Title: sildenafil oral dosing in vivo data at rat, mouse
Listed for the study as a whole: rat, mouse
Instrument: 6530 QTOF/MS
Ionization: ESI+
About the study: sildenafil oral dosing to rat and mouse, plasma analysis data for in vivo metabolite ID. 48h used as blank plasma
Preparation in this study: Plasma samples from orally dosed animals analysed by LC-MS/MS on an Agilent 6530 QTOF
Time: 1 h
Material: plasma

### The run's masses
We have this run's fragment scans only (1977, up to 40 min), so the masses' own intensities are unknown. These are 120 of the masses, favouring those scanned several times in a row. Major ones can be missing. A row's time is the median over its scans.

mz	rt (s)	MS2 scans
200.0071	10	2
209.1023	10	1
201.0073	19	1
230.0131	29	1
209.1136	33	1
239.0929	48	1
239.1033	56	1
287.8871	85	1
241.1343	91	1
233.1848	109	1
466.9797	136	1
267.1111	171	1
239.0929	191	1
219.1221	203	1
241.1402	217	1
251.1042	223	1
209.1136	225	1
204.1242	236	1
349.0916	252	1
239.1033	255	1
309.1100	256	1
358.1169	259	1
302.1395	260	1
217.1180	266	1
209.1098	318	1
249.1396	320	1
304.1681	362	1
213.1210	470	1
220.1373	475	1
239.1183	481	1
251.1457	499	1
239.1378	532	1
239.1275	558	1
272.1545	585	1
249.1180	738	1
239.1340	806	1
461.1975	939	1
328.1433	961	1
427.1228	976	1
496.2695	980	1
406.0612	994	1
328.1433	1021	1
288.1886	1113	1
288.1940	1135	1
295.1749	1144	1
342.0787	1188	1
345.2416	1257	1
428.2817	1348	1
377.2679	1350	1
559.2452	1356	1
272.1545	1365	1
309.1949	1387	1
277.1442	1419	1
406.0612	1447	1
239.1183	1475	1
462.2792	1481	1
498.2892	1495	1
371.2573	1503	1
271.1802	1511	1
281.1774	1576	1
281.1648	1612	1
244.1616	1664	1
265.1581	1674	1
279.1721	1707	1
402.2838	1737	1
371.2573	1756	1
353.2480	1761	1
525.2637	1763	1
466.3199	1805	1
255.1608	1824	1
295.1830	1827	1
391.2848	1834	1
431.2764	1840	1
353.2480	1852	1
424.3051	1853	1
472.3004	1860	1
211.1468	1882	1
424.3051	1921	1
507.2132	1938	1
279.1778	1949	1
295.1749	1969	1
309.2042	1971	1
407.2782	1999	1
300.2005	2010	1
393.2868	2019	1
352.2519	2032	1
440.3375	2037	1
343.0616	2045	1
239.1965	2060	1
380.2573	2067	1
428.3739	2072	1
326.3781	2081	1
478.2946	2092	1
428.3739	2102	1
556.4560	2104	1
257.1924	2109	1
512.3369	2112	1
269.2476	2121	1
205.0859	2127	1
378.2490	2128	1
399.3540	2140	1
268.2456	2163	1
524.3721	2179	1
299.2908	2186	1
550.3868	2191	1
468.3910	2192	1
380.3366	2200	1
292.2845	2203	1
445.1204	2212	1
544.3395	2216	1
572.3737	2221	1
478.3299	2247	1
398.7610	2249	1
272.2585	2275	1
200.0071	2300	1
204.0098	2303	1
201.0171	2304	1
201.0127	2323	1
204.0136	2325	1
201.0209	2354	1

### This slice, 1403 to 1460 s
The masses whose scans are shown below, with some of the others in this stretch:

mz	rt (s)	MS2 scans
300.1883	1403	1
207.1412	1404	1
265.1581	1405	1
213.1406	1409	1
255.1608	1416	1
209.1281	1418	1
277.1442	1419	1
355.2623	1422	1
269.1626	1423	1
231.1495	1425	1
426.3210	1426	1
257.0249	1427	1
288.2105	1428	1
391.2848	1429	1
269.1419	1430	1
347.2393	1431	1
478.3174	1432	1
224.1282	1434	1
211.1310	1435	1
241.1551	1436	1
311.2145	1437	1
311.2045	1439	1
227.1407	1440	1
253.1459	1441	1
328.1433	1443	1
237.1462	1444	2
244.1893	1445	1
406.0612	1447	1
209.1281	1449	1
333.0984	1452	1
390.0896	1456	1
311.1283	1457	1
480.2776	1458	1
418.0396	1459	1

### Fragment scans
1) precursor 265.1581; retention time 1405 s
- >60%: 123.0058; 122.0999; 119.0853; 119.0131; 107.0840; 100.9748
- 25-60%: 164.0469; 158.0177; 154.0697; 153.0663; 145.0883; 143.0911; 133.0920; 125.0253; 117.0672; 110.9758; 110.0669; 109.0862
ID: Fragments with one fitting formula: 119.0853 C9H11+.

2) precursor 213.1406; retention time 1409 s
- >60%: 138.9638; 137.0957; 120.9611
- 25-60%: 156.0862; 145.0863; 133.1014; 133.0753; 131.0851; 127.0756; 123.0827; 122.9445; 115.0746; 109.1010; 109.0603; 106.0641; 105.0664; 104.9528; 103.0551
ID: Fragments with one fitting formula: 133.1014 C10H13+, 109.1010 C8H13+, 103.0551 C8H7+.

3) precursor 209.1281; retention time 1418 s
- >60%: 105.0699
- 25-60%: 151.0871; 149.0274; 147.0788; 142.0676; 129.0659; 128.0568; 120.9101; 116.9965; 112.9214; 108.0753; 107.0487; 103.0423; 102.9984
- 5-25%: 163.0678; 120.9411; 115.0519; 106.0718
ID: Best ion formula, uncertain: C11H17N2O2+. Some main peaks are unassigned, so the spectrum may be mixed.

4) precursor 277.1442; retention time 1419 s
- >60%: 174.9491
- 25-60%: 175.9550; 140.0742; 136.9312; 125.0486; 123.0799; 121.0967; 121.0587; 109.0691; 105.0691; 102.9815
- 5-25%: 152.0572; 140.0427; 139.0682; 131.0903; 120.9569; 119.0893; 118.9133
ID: Unknown.

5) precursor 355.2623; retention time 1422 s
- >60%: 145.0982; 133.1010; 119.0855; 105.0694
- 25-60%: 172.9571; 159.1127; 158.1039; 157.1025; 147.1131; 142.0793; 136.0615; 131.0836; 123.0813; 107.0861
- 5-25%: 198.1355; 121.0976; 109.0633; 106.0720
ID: Best ion formula, uncertain: C24H35O2+. Some main peaks are unassigned, so the spectrum may be mixed.

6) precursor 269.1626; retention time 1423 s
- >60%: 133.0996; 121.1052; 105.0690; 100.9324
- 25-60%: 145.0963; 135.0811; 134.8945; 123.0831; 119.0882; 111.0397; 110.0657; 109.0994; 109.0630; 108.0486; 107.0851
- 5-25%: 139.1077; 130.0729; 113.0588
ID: Fragments with one fitting formula: 135.0811 C9H11O+, 107.0851 C8H11+.

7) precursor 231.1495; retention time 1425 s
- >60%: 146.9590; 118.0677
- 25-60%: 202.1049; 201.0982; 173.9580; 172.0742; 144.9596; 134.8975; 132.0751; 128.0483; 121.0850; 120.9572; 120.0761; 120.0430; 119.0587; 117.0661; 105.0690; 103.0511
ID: Not annotated.

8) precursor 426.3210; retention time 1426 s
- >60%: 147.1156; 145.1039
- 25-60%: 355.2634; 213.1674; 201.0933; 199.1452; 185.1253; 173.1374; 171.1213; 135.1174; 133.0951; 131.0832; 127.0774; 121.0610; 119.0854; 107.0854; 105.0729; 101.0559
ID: The ion is C24H44NO5+. Some main peaks are unassigned, so the spectrum may be mixed.

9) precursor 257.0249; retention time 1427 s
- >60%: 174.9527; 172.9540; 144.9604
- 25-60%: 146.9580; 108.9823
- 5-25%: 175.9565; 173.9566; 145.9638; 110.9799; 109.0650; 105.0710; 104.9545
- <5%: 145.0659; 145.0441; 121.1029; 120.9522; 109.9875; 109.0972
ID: Reads as inorganic or metal-containing ion.

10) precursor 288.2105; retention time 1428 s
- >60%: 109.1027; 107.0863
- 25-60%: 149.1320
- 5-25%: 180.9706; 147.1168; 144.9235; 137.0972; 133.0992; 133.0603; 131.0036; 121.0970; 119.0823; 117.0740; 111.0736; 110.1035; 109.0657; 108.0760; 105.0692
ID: No confident match or formula.

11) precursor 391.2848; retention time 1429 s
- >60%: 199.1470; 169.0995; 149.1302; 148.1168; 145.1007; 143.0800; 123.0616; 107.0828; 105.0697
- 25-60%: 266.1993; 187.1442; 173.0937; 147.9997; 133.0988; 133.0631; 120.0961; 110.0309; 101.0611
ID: The ion is C24H39O4+. Some main peaks are unassigned, so the spectrum may be mixed.

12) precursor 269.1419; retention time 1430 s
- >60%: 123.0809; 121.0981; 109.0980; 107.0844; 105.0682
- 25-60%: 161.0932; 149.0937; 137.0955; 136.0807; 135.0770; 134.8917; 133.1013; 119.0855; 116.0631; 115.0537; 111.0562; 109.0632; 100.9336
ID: Fragments with one fitting formula: 133.1013 C10H13+, 119.0855 C9H11+, 111.0562 C5H7N2O+.

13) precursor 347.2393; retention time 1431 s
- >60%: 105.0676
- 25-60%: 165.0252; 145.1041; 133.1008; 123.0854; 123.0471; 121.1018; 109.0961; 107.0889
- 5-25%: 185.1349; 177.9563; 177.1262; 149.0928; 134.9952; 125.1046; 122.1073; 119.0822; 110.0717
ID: Fragments with one fitting formula: 133.1008 C10H13+, 121.1018 C9H13+.

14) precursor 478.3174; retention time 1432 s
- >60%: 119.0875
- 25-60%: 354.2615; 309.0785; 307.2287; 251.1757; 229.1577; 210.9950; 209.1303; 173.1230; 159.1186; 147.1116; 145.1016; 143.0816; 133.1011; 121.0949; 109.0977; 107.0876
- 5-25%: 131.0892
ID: Best ion formula, uncertain: C27H44NO6+. Some main peaks are unassigned, so the spectrum may be mixed.

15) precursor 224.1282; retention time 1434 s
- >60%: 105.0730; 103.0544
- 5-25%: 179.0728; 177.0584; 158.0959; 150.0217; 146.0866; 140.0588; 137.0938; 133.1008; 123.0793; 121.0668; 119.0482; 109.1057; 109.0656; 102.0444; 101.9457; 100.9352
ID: The ion is C12H18NO3+. Some main peaks are unassigned, so the spectrum may be mixed.

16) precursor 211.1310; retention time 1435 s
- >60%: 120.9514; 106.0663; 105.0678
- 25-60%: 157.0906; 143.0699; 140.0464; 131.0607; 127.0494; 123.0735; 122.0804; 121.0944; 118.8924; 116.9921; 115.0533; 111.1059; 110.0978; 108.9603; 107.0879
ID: Possibly a dimer of the ion at 106.0663.

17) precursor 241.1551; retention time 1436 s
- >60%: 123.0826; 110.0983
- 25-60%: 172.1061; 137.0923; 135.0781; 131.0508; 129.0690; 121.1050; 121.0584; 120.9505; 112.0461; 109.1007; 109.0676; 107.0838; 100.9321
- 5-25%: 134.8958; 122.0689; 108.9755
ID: Best ion formula, uncertain: C12H21N2O3+. Some main peaks are unassigned, so the spectrum may be mixed.

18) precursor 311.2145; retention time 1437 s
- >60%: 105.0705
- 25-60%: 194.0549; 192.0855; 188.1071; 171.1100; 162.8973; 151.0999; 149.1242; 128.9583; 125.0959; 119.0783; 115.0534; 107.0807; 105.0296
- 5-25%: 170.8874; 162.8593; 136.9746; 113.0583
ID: Fragments with one fitting formula: 105.0705 C8H9+.

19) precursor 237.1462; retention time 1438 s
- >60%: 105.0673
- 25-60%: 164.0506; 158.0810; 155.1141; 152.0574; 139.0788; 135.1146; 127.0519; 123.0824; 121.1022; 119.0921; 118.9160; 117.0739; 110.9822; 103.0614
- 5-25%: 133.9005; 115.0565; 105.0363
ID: Best ion formula, uncertain: C12H22NaO3+. This spectrum alone may not be enough to confirm it. Some main peaks are unassigned, so the spectrum may be mixed.

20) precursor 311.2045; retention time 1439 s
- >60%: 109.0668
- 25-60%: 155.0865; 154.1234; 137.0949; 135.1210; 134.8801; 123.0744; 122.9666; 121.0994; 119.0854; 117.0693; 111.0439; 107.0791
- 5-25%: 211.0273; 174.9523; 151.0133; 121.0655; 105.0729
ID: Fragments with one fitting formula: 154.1234 C9H16NO+, 121.0655 C8H9O+, 119.0854 C9H11+.

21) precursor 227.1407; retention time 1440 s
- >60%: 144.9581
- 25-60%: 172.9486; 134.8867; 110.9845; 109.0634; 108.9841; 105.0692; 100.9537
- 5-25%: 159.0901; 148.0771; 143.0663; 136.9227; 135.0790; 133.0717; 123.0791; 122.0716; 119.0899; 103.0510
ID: Fragments with one fitting formula: 105.0692 C8H9+.

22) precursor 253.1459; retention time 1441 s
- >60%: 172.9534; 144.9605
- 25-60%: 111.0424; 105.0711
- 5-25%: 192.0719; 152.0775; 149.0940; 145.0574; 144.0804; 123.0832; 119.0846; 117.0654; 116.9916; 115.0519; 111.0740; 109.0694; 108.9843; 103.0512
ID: Fragments with one fitting formula: 144.0804 C10H10N+.

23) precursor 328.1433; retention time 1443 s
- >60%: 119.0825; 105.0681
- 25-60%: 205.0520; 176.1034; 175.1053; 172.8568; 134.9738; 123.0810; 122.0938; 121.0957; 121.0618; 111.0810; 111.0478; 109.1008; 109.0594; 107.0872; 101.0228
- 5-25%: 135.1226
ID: Fragments with one fitting formula: 111.0810 C7H11O+, 109.1008 C8H13+, 101.0228 C4H5O3+.

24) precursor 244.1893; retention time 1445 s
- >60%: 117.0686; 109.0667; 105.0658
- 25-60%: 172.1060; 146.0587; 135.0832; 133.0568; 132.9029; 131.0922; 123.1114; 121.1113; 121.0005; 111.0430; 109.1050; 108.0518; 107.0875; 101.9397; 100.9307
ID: Unassigned.

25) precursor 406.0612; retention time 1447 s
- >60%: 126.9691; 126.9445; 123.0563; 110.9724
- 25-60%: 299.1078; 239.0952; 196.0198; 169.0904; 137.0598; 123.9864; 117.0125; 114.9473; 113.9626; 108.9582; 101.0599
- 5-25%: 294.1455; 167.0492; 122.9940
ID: Fragments with one fitting formula: 101.0599 C5H9O2+.

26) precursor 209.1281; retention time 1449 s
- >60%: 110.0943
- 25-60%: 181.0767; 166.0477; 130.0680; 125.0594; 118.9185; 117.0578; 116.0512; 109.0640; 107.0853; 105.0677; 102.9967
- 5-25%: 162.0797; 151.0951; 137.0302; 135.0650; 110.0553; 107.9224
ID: Fragments with one fitting formula: 107.0853 C8H11+.

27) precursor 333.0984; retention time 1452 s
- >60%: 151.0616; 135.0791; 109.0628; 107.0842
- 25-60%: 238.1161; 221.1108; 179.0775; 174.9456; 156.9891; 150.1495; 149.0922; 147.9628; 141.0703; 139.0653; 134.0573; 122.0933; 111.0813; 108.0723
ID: Fragments with one fitting formula: 141.0703 C11H9+, 111.0813 C7H11O+.

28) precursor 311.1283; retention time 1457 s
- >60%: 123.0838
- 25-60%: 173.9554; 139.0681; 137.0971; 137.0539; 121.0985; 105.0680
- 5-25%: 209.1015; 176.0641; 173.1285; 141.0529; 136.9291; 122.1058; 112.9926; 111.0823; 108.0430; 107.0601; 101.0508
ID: Fragments with one fitting formula: 137.0971 C9H13O+, 107.0601 C6H7N2+.

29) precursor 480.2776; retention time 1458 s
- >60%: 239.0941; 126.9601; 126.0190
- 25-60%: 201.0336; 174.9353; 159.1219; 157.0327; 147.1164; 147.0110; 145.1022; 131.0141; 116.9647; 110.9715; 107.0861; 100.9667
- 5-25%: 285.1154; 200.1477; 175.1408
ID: Best ion formula, uncertain: C26H42NO5S+.

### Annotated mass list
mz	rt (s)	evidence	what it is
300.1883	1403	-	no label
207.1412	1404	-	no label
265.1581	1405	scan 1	no label
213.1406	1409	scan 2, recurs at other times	no label (perhaps background, or a peak's tail)
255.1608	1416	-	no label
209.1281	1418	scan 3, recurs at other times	tentatively C11H17N2O2+ (the spectrum may be mixed) (perhaps background, or a peak's tail)
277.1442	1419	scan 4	no label
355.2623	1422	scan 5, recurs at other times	tentatively C24H35O2+ (the spectrum may be mixed) (perhaps background, or a peak's tail)
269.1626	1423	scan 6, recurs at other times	no label (perhaps background, or a peak's tail)
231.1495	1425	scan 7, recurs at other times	no label (perhaps background, or a peak's tail)
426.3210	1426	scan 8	probably C24H44NO5+ (the spectrum may be mixed)
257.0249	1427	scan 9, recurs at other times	probably an inorganic or metal-containing ion (perhaps background, or a peak's tail)
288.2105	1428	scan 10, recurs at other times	no label (perhaps background, or a peak's tail)
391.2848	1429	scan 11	probably C24H39O4+ (the spectrum may be mixed)
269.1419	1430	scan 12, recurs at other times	no label (perhaps background, or a peak's tail)
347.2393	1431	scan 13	no label
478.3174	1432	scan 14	tentatively C27H44NO6+ (the spectrum may be mixed)
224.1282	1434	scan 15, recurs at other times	probably C12H18NO3+ (the spectrum may be mixed) (perhaps background, or a peak's tail)
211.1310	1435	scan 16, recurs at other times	no label (perhaps background, or a peak's tail)
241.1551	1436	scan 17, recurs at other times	tentatively C12H21N2O3+ (the spectrum may be mixed) (perhaps background, or a peak's tail)
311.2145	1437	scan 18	no label
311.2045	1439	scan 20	no label
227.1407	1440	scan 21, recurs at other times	no label (perhaps background, or a peak's tail)
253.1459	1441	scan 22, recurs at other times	no label (perhaps background, or a peak's tail)
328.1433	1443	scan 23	no label
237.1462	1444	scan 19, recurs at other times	tentatively C12H22NaO3+ (the spectrum may be mixed) (perhaps background, or a peak's tail)
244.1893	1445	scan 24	no label
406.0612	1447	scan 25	no label
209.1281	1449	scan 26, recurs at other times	no label (perhaps background, or a peak's tail)
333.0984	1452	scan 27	no label
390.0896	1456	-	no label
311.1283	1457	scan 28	no label
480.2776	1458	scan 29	tentatively C26H42NO5S+
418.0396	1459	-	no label